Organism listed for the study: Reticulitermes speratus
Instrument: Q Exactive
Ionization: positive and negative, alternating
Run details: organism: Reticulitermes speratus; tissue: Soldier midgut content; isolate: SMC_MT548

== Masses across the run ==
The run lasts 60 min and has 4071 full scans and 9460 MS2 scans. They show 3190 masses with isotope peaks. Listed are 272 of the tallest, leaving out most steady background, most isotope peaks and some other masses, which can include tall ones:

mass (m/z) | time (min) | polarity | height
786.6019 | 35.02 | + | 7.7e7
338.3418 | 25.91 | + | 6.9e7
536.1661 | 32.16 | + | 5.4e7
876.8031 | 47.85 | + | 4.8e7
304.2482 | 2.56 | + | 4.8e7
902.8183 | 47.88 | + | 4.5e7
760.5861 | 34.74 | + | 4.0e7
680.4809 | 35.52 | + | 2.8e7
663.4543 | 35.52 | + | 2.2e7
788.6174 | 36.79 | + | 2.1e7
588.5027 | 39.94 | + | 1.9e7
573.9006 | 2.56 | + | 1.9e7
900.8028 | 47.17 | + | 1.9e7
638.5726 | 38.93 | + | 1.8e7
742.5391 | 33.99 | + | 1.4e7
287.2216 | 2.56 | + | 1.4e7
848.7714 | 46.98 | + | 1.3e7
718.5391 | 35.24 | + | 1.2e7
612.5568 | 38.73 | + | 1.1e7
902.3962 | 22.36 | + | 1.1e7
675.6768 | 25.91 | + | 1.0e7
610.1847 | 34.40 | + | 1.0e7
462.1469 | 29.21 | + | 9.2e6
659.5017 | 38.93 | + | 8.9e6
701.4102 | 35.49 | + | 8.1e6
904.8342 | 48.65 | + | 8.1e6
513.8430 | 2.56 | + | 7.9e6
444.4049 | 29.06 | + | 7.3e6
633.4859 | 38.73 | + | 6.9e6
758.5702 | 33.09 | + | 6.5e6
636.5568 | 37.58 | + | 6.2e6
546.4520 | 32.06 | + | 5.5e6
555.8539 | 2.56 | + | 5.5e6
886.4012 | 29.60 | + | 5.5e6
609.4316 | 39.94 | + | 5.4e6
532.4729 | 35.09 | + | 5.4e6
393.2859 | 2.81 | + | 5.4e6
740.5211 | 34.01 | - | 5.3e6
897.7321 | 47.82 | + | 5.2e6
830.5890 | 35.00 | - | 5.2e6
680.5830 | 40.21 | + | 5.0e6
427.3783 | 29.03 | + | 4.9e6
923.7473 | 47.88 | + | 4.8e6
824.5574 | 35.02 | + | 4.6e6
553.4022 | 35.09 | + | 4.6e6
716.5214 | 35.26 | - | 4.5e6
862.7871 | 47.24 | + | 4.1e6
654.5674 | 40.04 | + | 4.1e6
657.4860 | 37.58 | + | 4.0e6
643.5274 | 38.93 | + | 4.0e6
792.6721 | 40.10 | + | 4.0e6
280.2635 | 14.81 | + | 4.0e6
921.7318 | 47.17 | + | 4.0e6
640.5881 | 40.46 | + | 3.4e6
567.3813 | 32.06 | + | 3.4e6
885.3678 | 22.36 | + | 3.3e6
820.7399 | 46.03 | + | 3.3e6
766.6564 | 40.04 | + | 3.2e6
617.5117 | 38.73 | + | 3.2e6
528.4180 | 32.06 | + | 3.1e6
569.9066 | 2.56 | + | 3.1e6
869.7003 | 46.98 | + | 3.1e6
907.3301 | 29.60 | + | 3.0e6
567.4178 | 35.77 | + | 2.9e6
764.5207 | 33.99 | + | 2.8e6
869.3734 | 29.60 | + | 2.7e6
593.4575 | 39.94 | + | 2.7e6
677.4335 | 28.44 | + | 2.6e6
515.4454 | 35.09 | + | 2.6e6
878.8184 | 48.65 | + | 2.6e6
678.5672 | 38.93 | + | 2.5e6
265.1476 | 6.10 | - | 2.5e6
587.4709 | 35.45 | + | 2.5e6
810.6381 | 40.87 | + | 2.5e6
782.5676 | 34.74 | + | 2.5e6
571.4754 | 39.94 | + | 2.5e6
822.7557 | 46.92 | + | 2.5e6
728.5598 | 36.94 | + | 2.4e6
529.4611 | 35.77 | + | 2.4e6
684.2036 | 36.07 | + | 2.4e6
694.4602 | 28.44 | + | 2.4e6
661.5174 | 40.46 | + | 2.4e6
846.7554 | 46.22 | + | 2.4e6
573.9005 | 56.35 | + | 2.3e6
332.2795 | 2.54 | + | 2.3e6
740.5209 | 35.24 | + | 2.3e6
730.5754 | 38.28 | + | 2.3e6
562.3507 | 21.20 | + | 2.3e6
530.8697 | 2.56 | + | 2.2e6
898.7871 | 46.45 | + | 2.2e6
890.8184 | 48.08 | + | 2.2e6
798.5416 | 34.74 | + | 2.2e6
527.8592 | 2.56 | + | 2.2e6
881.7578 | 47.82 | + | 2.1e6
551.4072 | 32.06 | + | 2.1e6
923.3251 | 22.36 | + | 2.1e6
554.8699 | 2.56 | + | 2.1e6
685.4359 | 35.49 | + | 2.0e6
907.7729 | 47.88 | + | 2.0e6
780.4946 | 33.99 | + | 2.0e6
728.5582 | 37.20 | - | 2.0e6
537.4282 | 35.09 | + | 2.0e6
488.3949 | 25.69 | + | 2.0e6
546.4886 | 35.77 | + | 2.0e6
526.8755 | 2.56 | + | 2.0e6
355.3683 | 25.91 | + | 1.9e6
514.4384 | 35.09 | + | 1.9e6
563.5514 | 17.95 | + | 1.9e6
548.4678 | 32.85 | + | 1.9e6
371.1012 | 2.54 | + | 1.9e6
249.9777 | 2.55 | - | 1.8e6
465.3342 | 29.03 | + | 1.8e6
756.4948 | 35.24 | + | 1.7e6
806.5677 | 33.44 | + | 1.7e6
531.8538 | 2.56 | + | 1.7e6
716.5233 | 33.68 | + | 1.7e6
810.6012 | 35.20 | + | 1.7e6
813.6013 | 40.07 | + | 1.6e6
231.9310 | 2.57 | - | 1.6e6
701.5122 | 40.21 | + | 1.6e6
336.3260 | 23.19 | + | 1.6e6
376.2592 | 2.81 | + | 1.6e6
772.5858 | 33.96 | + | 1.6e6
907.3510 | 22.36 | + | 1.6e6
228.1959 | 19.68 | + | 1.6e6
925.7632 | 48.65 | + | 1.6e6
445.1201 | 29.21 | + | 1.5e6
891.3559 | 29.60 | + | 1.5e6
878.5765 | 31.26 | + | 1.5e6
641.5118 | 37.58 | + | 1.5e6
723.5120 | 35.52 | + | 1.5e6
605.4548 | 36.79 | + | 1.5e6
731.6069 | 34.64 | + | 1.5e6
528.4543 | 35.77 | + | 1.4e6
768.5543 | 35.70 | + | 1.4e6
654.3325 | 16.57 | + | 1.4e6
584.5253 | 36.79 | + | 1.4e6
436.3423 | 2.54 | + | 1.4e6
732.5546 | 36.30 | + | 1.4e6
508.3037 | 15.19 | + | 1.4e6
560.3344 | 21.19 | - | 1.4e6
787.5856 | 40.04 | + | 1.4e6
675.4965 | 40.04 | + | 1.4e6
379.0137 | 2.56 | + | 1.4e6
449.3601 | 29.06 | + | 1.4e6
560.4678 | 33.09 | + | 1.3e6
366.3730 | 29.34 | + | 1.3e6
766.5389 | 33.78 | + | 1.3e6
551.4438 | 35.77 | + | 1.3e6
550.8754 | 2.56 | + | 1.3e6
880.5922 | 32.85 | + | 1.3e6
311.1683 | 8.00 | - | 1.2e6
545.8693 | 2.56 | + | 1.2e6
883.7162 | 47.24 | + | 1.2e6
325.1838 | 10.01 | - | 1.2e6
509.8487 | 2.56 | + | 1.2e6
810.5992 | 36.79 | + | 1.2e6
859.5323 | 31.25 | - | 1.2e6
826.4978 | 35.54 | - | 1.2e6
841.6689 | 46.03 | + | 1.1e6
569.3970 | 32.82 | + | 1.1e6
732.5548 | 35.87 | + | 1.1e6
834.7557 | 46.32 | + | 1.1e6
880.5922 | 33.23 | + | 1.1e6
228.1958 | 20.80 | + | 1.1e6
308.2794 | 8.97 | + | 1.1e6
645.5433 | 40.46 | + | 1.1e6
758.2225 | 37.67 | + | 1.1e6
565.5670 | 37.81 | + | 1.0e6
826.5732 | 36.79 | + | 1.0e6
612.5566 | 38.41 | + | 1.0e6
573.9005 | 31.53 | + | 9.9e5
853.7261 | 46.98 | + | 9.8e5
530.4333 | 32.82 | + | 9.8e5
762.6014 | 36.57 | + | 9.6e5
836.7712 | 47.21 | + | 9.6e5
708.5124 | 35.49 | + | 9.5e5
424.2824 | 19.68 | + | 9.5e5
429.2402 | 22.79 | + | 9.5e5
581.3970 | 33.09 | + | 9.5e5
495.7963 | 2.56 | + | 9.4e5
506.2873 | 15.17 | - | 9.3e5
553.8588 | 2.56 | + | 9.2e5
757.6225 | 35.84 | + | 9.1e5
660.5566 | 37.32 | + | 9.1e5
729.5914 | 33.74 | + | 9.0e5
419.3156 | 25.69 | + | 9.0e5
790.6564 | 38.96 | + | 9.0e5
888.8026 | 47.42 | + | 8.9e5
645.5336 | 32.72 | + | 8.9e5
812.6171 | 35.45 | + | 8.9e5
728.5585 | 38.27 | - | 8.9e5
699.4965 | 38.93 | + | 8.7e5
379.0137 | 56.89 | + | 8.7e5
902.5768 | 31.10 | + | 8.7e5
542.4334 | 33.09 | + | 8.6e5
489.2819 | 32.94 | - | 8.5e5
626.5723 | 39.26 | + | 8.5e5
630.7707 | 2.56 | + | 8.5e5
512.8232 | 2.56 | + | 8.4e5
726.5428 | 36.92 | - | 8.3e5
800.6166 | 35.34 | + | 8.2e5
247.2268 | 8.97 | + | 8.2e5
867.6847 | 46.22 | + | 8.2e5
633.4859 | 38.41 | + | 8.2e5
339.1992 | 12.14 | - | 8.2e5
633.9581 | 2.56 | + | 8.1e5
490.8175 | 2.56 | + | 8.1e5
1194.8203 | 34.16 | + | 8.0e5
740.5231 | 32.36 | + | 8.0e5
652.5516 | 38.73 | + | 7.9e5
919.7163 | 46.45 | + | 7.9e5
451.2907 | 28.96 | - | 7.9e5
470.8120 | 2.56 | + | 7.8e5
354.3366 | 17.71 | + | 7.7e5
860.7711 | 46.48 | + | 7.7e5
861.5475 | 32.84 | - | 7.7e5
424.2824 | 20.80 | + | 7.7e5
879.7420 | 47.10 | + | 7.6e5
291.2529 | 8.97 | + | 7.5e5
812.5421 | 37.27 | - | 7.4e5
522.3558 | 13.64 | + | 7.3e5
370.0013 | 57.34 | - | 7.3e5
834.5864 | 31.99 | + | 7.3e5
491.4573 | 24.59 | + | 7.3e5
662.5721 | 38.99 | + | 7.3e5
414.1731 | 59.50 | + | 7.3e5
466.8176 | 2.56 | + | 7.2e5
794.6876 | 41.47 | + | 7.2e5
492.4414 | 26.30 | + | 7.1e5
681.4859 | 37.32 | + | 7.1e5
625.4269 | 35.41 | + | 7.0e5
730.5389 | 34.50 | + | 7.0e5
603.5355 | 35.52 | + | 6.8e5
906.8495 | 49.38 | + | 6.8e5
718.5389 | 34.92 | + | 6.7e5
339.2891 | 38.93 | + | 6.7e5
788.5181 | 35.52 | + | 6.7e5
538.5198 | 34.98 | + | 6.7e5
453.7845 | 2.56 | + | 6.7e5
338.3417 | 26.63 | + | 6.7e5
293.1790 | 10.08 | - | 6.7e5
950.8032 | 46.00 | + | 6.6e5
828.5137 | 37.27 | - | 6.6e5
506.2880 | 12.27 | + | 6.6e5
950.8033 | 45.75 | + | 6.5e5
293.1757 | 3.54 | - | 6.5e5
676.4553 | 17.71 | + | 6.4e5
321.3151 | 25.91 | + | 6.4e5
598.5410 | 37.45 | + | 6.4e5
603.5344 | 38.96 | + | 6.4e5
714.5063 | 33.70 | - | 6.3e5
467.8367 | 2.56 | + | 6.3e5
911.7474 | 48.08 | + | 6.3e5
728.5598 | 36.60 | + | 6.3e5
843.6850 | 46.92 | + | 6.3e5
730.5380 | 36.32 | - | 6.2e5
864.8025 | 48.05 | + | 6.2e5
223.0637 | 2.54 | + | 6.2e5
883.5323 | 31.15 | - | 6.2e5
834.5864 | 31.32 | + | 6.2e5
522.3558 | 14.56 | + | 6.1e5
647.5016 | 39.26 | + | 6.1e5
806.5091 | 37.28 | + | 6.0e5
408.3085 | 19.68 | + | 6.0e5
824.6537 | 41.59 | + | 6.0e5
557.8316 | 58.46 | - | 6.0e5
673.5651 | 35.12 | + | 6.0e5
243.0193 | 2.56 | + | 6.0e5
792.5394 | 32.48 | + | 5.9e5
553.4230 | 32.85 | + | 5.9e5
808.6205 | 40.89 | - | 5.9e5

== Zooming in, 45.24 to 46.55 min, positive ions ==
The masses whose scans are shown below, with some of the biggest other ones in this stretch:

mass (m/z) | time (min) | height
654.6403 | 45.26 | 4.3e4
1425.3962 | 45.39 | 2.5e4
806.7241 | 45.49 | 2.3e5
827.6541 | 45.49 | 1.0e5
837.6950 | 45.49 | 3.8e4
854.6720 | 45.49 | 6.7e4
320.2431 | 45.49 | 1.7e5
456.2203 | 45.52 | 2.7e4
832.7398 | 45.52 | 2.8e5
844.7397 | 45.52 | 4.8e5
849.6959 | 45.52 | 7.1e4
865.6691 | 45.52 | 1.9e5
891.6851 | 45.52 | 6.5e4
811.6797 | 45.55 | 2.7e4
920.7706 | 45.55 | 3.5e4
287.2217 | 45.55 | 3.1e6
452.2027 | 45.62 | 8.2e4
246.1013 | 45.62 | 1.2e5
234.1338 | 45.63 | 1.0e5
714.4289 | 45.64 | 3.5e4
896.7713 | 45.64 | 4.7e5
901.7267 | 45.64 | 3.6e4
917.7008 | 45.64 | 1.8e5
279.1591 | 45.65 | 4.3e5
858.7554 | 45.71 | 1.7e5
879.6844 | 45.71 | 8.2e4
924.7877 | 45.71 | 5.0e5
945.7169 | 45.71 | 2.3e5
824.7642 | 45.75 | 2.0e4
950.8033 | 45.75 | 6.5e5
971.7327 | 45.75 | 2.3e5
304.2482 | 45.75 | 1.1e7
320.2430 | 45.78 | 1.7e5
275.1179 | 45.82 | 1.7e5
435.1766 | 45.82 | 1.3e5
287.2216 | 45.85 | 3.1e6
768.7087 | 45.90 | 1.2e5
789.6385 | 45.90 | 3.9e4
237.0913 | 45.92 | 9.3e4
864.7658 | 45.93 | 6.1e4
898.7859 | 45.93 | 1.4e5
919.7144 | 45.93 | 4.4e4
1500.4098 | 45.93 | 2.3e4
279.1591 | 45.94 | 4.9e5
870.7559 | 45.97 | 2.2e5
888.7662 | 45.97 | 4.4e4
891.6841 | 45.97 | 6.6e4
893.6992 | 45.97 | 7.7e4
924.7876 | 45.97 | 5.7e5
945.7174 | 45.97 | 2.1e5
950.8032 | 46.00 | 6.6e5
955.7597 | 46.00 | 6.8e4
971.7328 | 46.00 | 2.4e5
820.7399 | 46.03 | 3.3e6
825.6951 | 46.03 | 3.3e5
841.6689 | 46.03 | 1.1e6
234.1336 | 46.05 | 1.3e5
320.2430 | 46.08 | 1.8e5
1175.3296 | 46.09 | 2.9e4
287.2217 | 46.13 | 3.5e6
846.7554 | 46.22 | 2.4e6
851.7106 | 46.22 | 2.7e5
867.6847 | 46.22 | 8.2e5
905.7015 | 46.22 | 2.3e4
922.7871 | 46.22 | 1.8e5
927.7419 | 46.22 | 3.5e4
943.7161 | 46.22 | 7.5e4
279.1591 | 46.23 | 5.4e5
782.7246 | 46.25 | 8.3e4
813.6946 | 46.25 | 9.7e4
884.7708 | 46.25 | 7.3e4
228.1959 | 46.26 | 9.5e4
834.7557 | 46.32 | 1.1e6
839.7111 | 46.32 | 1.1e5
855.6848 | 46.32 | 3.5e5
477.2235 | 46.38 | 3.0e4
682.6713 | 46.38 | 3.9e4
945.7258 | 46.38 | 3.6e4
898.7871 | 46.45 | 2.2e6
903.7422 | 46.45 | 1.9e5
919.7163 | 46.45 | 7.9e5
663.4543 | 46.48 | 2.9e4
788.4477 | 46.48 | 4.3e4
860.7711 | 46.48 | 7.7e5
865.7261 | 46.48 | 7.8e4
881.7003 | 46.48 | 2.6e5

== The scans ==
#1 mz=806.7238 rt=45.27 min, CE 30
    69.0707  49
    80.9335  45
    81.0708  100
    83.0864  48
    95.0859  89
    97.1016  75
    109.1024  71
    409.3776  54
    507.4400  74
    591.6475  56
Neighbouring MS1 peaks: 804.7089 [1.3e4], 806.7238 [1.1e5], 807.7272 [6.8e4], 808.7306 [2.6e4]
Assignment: Ion C50H96NO6+, likely [M+NH4]+ of C50H92O6; structure open.
Peak assignments:
69.0707 = C5H9+
81.0708 = C6H9+
83.0864 = C6H11+
95.0859 = C7H11+
97.1016 = C7H13+
109.1024 = C8H13+

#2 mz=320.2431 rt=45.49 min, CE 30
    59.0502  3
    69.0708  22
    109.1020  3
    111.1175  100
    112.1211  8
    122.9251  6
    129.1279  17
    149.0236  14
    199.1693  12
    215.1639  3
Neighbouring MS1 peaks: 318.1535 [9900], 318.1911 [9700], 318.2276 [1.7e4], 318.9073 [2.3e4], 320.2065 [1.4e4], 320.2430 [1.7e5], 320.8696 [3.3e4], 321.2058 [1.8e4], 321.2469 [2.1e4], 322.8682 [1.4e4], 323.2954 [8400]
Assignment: Ion C16H34NO5+, likely [M+NH4]+ of C16H30O5; structure open.
Peak assignments:
69.0708 = C5H9+
111.1175 = C8H15+
129.1279 = C8H17O+
199.1693 = C12H23O2+

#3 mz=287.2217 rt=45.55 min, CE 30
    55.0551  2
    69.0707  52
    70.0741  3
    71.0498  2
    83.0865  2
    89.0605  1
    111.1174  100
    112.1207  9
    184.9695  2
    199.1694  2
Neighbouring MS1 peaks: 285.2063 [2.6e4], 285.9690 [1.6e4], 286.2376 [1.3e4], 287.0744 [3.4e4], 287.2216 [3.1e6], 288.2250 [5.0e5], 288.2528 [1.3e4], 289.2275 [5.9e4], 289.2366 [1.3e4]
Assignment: [M+H]+, C16H30O4, C(C)(C)C(OC(=O)C(C)C)C(C)(C)COC(=O)C(C)C, 2,2,4-Trimethyl-1,3-pentadienol diisobutyrate [level 2].
Peak assignments:
55.0551 = C4H7+
69.0707 = C5H9+
71.0498 = C4H7O+ (*C(=O)C(C)C)
111.1174 = C8H15+

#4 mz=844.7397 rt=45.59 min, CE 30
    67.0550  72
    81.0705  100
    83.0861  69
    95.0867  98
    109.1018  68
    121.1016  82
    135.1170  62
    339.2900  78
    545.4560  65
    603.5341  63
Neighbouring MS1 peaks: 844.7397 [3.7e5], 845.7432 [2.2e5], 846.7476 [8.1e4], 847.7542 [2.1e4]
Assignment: [M+NH4]+ of TG 50:4, C53H94O6 (rule-based lipid annotation).
Peak assignments:
67.0550 = C5H7+
81.0705 = C6H9+
83.0861 = C6H11+
95.0867 = C7H11+
109.1018 = C8H13+
121.1016 = C9H13+
135.1170 = C10H15+
339.2900 = C21H39O3+

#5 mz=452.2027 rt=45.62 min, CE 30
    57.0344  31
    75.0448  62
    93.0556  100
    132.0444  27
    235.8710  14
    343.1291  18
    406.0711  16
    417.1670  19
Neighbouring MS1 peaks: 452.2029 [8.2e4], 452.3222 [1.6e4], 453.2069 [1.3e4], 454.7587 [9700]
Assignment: Ion C21H30N3O8+, likely [M+NH4]+ of C21H26N2O8; structure open.
Chance of each structure for C21H26N2O8 [M+NH4]+:
O=C(Nc1ccc(Cc2ccc(NC(=O)OCC(O)CO)cc2)cc1)OCC(O)CO (in silico), p=0.21
O=C(Nc1ccc(Cc2ccc(NC(=O)OC(CO)CO)cc2)cc1)OC(CO)CO, p=0.06
not listed, p=0.73
Peak assignments:
57.0344 = C3H5O+
75.0448 = C3H7O2+
93.0556 = C3H9O3+
132.0444 = C8H6NO+
343.1291 = C18H19N2O5+
417.1670 = C21H25N2O7+

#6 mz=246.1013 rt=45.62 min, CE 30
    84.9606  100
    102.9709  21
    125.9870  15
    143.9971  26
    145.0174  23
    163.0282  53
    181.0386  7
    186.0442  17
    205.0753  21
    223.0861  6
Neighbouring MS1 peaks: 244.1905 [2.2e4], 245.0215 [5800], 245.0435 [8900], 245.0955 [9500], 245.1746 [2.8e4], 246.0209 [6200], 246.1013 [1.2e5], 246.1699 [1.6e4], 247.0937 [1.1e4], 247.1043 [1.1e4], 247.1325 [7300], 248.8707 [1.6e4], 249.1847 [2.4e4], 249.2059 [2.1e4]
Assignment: Reads as calcium adduct ion (CaC9H20NO4+).

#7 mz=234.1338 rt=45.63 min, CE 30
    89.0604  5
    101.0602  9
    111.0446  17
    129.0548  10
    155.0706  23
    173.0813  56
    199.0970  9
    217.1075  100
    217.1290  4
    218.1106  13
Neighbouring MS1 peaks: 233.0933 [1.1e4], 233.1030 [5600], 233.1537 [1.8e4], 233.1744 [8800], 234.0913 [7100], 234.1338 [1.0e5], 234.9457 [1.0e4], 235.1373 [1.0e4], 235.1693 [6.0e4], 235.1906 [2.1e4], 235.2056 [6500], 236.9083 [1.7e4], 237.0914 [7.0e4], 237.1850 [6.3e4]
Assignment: The ion is C10H20NO5+.
Peak assignments:
89.0604 = C4H9O2+
101.0602 = C5H9O2+
111.0446 = C6H7O2+
129.0548 = C6H9O3+
155.0706 = C8H11O3+
173.0813 = C8H13O4+
199.0970 = C10H15O4+
217.1075 = C10H17O5+

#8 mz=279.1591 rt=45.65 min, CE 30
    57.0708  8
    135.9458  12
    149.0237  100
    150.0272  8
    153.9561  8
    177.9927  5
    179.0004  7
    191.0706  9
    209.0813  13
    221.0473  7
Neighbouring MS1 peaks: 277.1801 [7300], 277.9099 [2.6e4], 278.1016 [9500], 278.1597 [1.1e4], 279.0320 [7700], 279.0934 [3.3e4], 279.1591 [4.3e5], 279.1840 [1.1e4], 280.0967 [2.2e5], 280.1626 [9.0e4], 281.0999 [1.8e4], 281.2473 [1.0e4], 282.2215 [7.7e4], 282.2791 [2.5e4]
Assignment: Ion C16H23O4+, likely [M+H]+ of C16H22O4; structure open. Class: Benzene and substituted derivatives.
Peak assignments:
57.0708 = C4H9+
149.0237 = C8H5O3+
191.0706 = C11H11O3+
209.0813 = C11H13O4+

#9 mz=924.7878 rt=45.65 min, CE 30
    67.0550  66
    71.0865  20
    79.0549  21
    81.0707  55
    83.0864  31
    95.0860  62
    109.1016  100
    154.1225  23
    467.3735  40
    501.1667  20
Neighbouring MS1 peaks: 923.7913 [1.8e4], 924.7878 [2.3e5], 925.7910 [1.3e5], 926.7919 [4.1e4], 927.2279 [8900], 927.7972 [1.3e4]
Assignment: Not annotated.

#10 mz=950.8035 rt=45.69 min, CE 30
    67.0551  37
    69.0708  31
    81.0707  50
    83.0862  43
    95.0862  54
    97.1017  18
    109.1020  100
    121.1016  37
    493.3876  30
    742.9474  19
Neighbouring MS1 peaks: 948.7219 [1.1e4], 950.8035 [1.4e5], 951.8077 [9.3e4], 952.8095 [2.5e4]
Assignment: Not annotated.

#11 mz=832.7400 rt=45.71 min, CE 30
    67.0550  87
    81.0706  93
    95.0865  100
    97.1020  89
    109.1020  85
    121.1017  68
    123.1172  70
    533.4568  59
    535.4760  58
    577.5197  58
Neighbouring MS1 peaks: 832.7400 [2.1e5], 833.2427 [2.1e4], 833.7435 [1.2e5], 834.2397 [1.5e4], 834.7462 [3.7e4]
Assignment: Ion C52H98NO6+, likely [M+NH4]+ of C52H94O6; structure open. Class: Glycerolipids.
Peak assignments:
67.0550 = C5H7+
81.0706 = C6H9+
95.0865 = C7H11+
97.1020 = C7H13+
109.1020 = C8H13+
121.1017 = C9H13+
123.1172 = C9H15+
533.4568 = C34H61O4+
577.5197 = C37H69O4+

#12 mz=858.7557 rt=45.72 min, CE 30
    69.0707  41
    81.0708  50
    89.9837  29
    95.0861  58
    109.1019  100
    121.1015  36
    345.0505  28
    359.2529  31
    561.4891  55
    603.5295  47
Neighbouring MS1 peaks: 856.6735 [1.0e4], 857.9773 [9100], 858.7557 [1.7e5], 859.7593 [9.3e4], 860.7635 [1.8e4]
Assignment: Tentative composition C54H100NO6+.
Peak assignments:
69.0707 = C5H9+
81.0708 = C6H9+
95.0861 = C7H11+
109.1019 = C8H13+
121.1015 = C9H13+
561.4891 = C36H65O4+

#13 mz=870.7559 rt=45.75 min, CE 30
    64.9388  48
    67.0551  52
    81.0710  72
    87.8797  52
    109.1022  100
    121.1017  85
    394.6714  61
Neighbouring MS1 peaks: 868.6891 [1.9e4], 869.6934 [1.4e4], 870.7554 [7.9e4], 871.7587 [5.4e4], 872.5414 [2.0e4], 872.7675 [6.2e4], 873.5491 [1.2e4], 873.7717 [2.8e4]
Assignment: Tentative composition C55H100NO6+.
Peak assignments:
67.0551 = C5H7+
81.0710 = C6H9+
109.1022 = C8H13+
121.1017 = C9H13+

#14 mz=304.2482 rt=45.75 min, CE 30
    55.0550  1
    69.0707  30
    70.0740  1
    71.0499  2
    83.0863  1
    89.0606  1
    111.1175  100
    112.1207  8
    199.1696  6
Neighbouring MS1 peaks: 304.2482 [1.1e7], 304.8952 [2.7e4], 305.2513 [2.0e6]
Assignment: Likely 2,2,4-Trimethyl-1,3-pentadienol diisobutyrate, CC(C)C(=O)OCC(C)(C)C(OC(=O)C(C)C)C(C)C (C16H30O4, [M+NH4]+).
Chance of each structure for C16H30O4 [M+NH4]+:
2,2,4-Trimethyl-1,3-pentadienol diisobutyrate, CC(C)C(=O)OCC(C)(C)C(OC(=O)C(C)C)C(C)C, p=0.87
(3-butanoyloxy-2,2,4-trimethylpentyl) butanoate, CCCC(=O)OCC(C)(C)C(OC(=O)CCC)C(C)C, p=0.04
not listed, p=0.09
Peak assignments:
69.0707 = C5H9+
111.1175 = C8H15+
199.1696 = C12H23O2+

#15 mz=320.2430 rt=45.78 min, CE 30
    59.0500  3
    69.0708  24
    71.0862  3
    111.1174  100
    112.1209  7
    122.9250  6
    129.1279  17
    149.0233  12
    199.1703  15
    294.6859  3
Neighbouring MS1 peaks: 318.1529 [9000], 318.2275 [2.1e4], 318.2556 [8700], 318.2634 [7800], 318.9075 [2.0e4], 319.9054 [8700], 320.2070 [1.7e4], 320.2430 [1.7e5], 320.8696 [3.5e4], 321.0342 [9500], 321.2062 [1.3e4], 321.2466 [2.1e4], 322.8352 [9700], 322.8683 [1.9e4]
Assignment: Ion C16H34NO5+, likely [M+NH4]+ of C16H30O5; structure open.
Peak assignments:
69.0708 = C5H9+
111.1174 = C8H15+
129.1279 = C8H17O+
199.1703 = C12H23O2+

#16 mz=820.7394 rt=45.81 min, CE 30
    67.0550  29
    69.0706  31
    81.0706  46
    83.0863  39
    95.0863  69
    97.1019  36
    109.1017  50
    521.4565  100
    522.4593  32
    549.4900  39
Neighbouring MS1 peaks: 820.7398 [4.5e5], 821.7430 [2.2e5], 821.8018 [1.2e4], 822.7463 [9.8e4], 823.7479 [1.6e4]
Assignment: Lipid: TG 48:2 (C51H94O6, [M+NH4]+). Only the total of carbons and double bonds is known.
Peak assignments:
67.0550 = C5H7+
69.0706 = C5H9+
81.0706 = C6H9+
83.0863 = C6H11+
95.0863 = C7H11+
97.1019 = C7H13+
109.1017 = C8H13+
521.4565 = C33H61O4+
549.4900 = C35H65O4+

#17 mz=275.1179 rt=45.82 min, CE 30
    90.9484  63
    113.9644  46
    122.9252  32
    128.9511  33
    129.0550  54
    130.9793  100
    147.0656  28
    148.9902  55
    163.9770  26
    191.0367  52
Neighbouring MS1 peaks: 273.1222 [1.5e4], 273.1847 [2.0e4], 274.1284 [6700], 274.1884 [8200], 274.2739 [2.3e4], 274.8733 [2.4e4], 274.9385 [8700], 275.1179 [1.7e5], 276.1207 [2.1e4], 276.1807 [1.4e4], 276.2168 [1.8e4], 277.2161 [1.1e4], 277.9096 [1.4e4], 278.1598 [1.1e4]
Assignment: Reads as iron adduct ion (FeC11H25NO3+).

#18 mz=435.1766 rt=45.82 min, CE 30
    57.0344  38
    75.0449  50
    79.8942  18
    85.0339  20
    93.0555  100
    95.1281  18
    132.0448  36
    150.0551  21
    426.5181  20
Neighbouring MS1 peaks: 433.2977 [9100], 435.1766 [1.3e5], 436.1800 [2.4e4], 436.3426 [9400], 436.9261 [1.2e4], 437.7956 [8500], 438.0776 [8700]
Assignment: Tentative composition C21H27N2O8+.
Chance of each structure for C21H26N2O8 [M+H]+:
O=C(Nc1ccc(Cc2ccc(NC(=O)OCC(O)CO)cc2)cc1)OCC(O)CO (in silico), p=0.18
not listed, p=0.82
Peak assignments:
57.0344 = C3H5O+
75.0449 = C3H7O2+
93.0555 = C3H9O3+
132.0448 = C8H6NO+
150.0551 = C8H8NO2+

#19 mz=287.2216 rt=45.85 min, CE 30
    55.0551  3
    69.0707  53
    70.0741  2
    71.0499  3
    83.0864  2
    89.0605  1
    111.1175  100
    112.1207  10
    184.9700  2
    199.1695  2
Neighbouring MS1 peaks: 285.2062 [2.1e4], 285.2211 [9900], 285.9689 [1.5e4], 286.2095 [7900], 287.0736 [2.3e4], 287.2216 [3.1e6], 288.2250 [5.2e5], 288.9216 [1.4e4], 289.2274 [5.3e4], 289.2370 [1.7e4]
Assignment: Level 2: 2,2,4-Trimethyl-1,3-pentadienol diisobutyrate | C16H30O4 | [M+H]+ | CC(C)C(=O)OCC(C)(C)C(OC(=O)C(C)C)C(C)C.
Peak assignments:
55.0551 = C4H7+
69.0707 = C5H9+
71.0499 = C4H7O+ (*C(=O)C(C)C)
111.1175 = C8H15+

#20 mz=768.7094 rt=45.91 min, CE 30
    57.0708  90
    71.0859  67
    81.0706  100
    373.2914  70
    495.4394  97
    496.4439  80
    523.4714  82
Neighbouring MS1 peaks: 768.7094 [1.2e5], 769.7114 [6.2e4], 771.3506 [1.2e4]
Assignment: triacylglycerol; TG 44:0; C47H90O6; [M+NH4]+.
Peak assignments:
57.0708 = C4H9+
71.0859 = C5H11+
81.0706 = C6H9+

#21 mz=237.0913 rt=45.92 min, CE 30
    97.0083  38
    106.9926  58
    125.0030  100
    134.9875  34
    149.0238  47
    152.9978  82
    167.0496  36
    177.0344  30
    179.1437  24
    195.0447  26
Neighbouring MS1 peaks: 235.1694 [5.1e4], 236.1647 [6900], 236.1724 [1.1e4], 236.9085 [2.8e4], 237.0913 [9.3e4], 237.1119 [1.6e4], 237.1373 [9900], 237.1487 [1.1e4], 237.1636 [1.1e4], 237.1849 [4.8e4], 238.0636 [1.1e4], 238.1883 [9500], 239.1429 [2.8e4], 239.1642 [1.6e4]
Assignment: Unknown. The spectrum may be mixed.

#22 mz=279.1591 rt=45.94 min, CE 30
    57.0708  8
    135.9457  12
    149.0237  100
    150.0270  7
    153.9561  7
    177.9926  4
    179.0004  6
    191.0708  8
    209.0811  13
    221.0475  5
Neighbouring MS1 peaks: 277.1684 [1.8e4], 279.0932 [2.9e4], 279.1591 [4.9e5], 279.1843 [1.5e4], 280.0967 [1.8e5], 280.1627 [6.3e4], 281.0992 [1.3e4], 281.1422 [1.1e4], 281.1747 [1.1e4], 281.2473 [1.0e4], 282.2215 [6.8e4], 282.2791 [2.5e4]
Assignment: Ion C16H23O4+, likely [M+H]+ of C16H22O4; structure open.
Peak assignments:
57.0708 = C4H9+
149.0237 = C8H5O3+
191.0708 = C11H11O3+
209.0811 = C11H13O4+

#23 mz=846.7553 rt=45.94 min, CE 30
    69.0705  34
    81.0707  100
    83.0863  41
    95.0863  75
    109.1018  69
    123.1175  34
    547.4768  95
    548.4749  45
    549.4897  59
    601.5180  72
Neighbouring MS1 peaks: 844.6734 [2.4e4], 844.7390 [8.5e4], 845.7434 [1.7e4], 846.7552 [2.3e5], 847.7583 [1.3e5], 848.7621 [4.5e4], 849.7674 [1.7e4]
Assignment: Level 3: TG 50:3 | C53H96O6 | [M+NH4]+.
Peak assignments:
69.0705 = C5H9+
81.0707 = C6H9+
83.0863 = C6H11+
95.0863 = C7H11+
109.1018 = C8H13+
123.1175 = C9H15+
549.4897 = C35H65O4+

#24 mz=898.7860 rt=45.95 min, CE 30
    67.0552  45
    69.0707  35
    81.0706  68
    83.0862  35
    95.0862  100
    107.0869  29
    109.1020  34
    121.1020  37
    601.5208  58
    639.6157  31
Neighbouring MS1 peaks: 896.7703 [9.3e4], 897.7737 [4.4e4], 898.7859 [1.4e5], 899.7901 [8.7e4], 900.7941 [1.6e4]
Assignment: Tentative composition C57H104NO6+.
Peak assignments:
67.0552 = C5H7+
69.0707 = C5H9+
81.0706 = C6H9+
83.0862 = C6H11+
95.0862 = C7H11+
109.1020 = C8H13+
121.1020 = C9H13+
601.5208 = C39H69O4+

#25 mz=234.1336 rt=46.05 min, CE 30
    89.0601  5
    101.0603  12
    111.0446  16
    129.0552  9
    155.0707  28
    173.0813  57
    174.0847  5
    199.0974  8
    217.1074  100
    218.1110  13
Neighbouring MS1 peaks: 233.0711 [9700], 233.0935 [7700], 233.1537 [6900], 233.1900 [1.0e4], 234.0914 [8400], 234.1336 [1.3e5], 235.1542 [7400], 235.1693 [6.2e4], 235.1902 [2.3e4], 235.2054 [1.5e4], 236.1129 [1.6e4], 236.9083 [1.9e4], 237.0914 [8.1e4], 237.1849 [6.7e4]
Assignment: The ion is C10H20NO5+.
Peak assignments:
89.0601 = C4H9O2+
101.0603 = C5H9O2+
111.0446 = C6H7O2+
129.0552 = C6H9O3+
155.0707 = C8H11O3+
173.0813 = C8H13O4+
199.0974 = C10H15O4+
217.1074 = C10H17O5+

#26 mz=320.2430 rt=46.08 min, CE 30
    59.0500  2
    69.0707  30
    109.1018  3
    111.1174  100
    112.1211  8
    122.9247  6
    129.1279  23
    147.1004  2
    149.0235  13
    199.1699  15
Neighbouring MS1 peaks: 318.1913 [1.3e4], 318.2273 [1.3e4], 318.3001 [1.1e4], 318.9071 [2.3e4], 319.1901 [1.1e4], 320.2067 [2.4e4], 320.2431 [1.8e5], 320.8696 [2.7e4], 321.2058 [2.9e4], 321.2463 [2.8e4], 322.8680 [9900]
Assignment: Ion C16H34NO5+, likely [M+NH4]+ of C16H30O5; structure open.
Peak assignments:
69.0707 = C5H9+
111.1174 = C8H15+
129.1279 = C8H17O+
199.1699 = C12H23O2+

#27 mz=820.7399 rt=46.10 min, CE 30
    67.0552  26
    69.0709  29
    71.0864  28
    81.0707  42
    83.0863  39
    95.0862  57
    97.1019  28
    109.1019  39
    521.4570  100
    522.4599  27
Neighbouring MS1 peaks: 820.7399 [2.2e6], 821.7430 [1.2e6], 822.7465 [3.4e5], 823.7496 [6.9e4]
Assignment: Level 3: TG 48:2 | C51H94O6 | [M+NH4]+.
Peak assignments:
67.0552 = C5H7+
69.0709 = C5H9+
71.0864 = C5H11+
81.0707 = C6H9+
83.0863 = C6H11+
95.0862 = C7H11+
97.1019 = C7H13+
109.1019 = C8H13+
521.4570 = C33H61O4+

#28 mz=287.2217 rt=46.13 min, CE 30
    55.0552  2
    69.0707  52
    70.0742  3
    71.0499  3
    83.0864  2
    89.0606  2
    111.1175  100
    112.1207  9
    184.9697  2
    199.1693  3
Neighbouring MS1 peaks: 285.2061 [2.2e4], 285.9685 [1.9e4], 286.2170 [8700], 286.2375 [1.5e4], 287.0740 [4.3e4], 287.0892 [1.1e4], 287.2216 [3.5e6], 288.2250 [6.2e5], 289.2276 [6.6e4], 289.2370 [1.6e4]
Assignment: [M+H]+ of 2,2,4-Trimethyl-1,3-pentadienol diisobutyrate (C16H30O4); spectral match. CC(C)C(=O)OCC(C)(C)C(OC(=O)C(C)C)C(C)C.
Peak assignments:
55.0552 = C4H7+
69.0707 = C5H9+
71.0499 = C4H7O+ (*C(=O)C(C)C)
111.1175 = C8H15+

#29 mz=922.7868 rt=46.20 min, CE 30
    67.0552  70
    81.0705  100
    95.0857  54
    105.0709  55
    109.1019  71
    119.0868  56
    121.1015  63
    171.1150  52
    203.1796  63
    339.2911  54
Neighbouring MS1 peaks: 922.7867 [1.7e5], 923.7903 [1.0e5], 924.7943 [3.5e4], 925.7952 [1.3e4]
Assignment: Tentative composition C59H104NO6+.
Peak assignments:
67.0552 = C5H7+
81.0705 = C6H9+
95.0857 = C7H11+
105.0709 = C8H9+
109.1019 = C8H13+
119.0868 = C9H11+
121.1015 = C9H13+
203.1796 = C15H23+
339.2911 = C21H39O3+

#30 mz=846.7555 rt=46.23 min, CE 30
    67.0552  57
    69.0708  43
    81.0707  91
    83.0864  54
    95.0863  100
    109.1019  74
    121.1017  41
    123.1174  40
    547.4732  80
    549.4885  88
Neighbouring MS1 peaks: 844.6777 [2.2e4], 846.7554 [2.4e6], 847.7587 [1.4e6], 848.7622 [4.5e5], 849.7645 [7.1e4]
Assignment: Level 3: TG 50:3 | C53H96O6 | [M+NH4]+.
Peak assignments:
67.0552 = C5H7+
69.0708 = C5H9+
81.0707 = C6H9+
83.0864 = C6H11+
95.0863 = C7H11+
109.1019 = C8H13+
121.1017 = C9H13+
123.1174 = C9H15+
547.4732 = C35H63O4+
549.4885 = C35H65O4+

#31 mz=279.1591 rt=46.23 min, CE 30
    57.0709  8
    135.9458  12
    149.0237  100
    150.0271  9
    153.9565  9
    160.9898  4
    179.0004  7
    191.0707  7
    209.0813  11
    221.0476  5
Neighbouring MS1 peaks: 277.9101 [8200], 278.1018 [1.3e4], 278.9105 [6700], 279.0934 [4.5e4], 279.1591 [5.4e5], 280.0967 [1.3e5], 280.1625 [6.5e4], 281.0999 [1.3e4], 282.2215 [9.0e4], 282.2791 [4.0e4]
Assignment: Ion C16H23O4+, likely [M+H]+ of C16H22O4; structure open.
Peak assignments:
57.0709 = C4H9+
149.0237 = C8H5O3+
191.0707 = C11H11O3+
209.0813 = C11H13O4+

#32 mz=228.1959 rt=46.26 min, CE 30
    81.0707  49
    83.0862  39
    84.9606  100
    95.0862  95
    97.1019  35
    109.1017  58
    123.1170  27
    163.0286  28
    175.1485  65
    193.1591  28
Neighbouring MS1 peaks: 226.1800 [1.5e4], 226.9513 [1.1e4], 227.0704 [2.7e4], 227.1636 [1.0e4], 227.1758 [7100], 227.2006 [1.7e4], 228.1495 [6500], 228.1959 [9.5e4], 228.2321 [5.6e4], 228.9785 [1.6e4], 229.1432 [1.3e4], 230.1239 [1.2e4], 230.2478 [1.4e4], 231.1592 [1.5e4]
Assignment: The ion is C13H26NO2+.
Peak assignments:
81.0707 = C6H9+
83.0862 = C6H11+
95.0862 = C7H11+
97.1019 = C7H13+
109.1017 = C8H13+
123.1170 = C9H15+
175.1485 = C13H19+
193.1591 = C13H21O+

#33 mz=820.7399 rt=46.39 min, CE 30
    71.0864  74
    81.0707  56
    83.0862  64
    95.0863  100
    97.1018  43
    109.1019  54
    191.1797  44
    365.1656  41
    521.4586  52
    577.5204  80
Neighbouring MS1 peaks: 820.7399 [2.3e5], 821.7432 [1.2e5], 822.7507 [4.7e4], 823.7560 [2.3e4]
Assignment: Tentative composition C51H98NO6+.
Peak assignments:
71.0864 = C5H11+
81.0707 = C6H9+
83.0862 = C6H11+
95.0863 = C7H11+
97.1018 = C7H13+
109.1019 = C8H13+
191.1797 = C14H23+
521.4586 = C33H61O4+
577.5204 = C37H69O4+

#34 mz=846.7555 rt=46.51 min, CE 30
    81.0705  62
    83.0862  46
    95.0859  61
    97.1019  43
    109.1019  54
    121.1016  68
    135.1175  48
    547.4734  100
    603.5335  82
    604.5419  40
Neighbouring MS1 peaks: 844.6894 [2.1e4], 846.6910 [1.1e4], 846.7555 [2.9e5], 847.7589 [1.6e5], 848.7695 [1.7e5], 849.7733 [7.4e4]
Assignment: Level 3: TG 50:3 | C53H96O6 | [M+NH4]+.
Peak assignments:
81.0705 = C6H9+
83.0862 = C6H11+
95.0859 = C7H11+
97.1019 = C7H13+
109.1019 = C8H13+
121.1016 = C9H13+
135.1175 = C10H15+
547.4734 = C35H63O4+

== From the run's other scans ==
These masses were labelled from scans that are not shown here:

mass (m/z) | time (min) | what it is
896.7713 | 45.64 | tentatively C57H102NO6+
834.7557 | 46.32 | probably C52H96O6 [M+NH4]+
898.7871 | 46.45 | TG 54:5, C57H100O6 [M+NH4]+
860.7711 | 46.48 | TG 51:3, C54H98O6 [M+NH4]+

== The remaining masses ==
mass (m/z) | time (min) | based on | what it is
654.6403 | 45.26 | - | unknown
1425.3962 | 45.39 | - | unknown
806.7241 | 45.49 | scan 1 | probably C50H92O6 [M+NH4]+
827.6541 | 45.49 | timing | probably [M+K]+ of the molecule that gives 806.7241 (C50H92O6)
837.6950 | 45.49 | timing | probably [M+Na]+ of the molecule that gives 832.7398 (C52H94O6)
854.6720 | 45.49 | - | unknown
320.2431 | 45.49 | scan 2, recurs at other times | probably C16H30O5 [M+NH4]+ (perhaps background, or a peak's tail)
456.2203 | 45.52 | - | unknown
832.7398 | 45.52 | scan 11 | probably C52H94O6 [M+NH4]+
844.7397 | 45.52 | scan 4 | TG 50:4, C53H94O6 [M+NH4]+
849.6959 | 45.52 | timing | probably [M+Na]+ of the molecule that gives 844.7397 (TG 50:4)
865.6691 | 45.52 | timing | probably [M+K]+ of the molecule that gives 844.7397 (TG 50:4)
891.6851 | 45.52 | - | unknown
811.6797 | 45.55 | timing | probably [M+Na]+ of the molecule that gives 806.7241 (C50H92O6)
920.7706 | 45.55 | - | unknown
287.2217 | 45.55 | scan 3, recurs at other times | putatively 2,2,4-Trimethyl-1,3-pentadienol diisobutyrate, C16H30O4 [M+H]+, usually a lab contaminant (perhaps background, or a peak's tail)
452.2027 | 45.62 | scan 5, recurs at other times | probably C21H26N2O8 [M+NH4]+ (perhaps background, or a peak's tail)
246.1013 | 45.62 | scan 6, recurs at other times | probably a calcium adduct ion (perhaps background, or a peak's tail)
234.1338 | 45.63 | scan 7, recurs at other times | C10H20NO5+ (perhaps background, or a peak's tail)
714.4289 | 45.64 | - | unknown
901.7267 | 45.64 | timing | probably [M+Na]+ of the molecule that gives 896.7713 (tentatively C57H98O6)
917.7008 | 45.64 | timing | probably [M+K]+ of the molecule that gives 896.7713 (tentatively C57H98O6)
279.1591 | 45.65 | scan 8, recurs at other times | probably C16H22O4 [M+H]+ (perhaps background, or a peak's tail)
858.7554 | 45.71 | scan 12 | tentatively C54H100NO6+
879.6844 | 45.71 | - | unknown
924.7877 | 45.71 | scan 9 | unknown
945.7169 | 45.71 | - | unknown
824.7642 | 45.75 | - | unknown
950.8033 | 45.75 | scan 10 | unknown
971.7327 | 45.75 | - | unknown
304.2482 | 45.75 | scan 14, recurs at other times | likely 2,2,4-Trimethyl-1,3-pentadienol diisobutyrate, C16H30O4 [M+NH4]+, usually a lab contaminant (perhaps background, or a peak's tail)
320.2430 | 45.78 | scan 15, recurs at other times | probably C16H30O5 [M+NH4]+ (perhaps background, or a peak's tail)
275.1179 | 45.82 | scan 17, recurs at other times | probably an iron adduct ion (perhaps background, or a peak's tail)
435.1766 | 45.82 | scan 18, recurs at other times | tentatively C21H27N2O8+ (perhaps background, or a peak's tail)
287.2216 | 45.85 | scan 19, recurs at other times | putatively 2,2,4-Trimethyl-1,3-pentadienol diisobutyrate, C16H30O4 [M+H]+, usually a lab contaminant (perhaps background, or a peak's tail)
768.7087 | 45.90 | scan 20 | TG 44:0, C47H90O6 [M+NH4]+
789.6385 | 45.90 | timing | probably [M+K]+ of the molecule that gives 768.7087 (TG 44:0)
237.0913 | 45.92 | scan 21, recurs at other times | unknown (perhaps background, or a peak's tail)
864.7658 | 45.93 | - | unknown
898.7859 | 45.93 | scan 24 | tentatively C57H104NO6+
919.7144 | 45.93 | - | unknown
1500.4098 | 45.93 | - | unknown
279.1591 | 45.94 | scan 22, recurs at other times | probably C16H22O4 [M+H]+ (perhaps background, or a peak's tail)
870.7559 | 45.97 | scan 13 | tentatively C55H100NO6+
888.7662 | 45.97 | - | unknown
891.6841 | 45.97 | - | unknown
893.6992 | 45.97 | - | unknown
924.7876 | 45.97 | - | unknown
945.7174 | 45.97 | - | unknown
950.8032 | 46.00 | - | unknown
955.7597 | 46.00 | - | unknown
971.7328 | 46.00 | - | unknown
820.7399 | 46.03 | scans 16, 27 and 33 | TG 48:2, C51H94O6 [M+NH4]+
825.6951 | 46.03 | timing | probably [M+Na]+ of the molecule that gives 820.7399 (TG 48:2)
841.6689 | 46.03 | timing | probably [M+K]+ of the molecule that gives 820.7399 (TG 48:2)
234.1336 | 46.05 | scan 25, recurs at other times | C10H20NO5+ (perhaps background, or a peak's tail)
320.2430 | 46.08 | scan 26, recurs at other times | probably C16H30O5 [M+NH4]+ (perhaps background, or a peak's tail)
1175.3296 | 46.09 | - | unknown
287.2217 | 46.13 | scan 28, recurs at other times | putatively 2,2,4-Trimethyl-1,3-pentadienol diisobutyrate, C16H30O4 [M+H]+, usually a lab contaminant (perhaps background, or a peak's tail)
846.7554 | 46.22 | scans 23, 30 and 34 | TG 50:3, C53H96O6 [M+NH4]+
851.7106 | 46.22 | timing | probably [M+Na]+ of the molecule that gives 846.7554 (TG 50:3)
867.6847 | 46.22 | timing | probably [M+K]+ of the molecule that gives 846.7554 (TG 50:3)
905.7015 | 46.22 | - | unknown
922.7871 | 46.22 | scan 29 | tentatively C59H104NO6+, which with 927.7419 and 943.7161 fits [M+NH4]+ of C59H100O6
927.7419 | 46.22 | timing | probably [M+Na]+ of the molecule that gives 922.7871 (tentatively C59H100O6)
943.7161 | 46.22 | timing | probably [M+K]+ of the molecule that gives 922.7871 (tentatively C59H100O6)
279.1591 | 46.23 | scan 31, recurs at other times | probably C16H22O4 [M+H]+ (perhaps background, or a peak's tail)
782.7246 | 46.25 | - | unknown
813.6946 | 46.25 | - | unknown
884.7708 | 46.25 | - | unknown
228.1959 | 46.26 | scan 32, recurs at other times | C13H26NO2+ (perhaps background, or a peak's tail)
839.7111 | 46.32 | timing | probably [M+Na]+ of the molecule that gives 834.7557 (C52H96O6)
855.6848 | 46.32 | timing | probably [M+K]+ of the molecule that gives 834.7557 (C52H96O6)
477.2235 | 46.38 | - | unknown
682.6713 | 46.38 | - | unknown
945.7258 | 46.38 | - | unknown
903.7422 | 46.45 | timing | probably [M+Na]+ of the molecule that gives 898.7871 (TG 54:5)
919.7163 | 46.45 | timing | probably [M+K]+ of the molecule that gives 898.7871 (TG 54:5)
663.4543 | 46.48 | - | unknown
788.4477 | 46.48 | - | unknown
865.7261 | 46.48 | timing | probably [M+Na]+ of the molecule that gives 860.7711 (TG 51:3)
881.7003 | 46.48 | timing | probably [M+K]+ of the molecule that gives 860.7711 (TG 51:3)

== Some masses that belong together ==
- At 45.49 min, 3 masses probably come from one molecule, C50H92O6: 806.7241 [M+NH4]+, 811.6797 [M+Na]+ and 827.6541 [M+K]+.
- At 45.52 min, 3 masses probably come from one molecule, TG 50:4 (C53H94O6): 844.7397 [M+NH4]+, 849.6959 [M+Na]+ and 865.6691 [M+K]+.
- At 45.52 min, 2 masses probably come from one molecule, C52H94O6: 832.7398 [M+NH4]+ and 837.6950 [M+Na]+.
- At 45.64 min, 3 masses probably come from one molecule, C57H98O6: 896.7713 [M+NH4]+, 901.7267 [M+Na]+ and 917.7008 [M+K]+.
- At 45.90 min, 2 masses probably come from one molecule, TG 44:0 (C47H90O6): 768.7087 [M+NH4]+ and 789.6385 [M+K]+.
- At 46.03 min, 3 masses probably come from one molecule, TG 48:2 (C51H94O6): 820.7399 [M+NH4]+, 825.6951 [M+Na]+ and 841.6689 [M+K]+.
- At 46.22 min, 3 masses probably come from one molecule, TG 50:3 (C53H96O6): 846.7554 [M+NH4]+, 851.7106 [M+Na]+ and 867.6847 [M+K]+.
- At 46.22 min, 3 masses probably come from one molecule, C59H100O6: 922.7871 [M+NH4]+, 927.7419 [M+Na]+ and 943.7161 [M+K]+.
- At 46.32 min, 3 masses probably come from one molecule, C52H96O6: 834.7557 [M+NH4]+, 839.7111 [M+Na]+ and 855.6848 [M+K]+.
- At 46.45 min, 3 masses probably come from one molecule, TG 54:5 (C57H100O6): 898.7871 [M+NH4]+, 903.7422 [M+Na]+ and 919.7163 [M+K]+.
- At 46.48 min, 3 masses probably come from one molecule, TG 51:3 (C54H98O6): 860.7711 [M+NH4]+, 865.7261 [M+Na]+ and 881.7003 [M+K]+.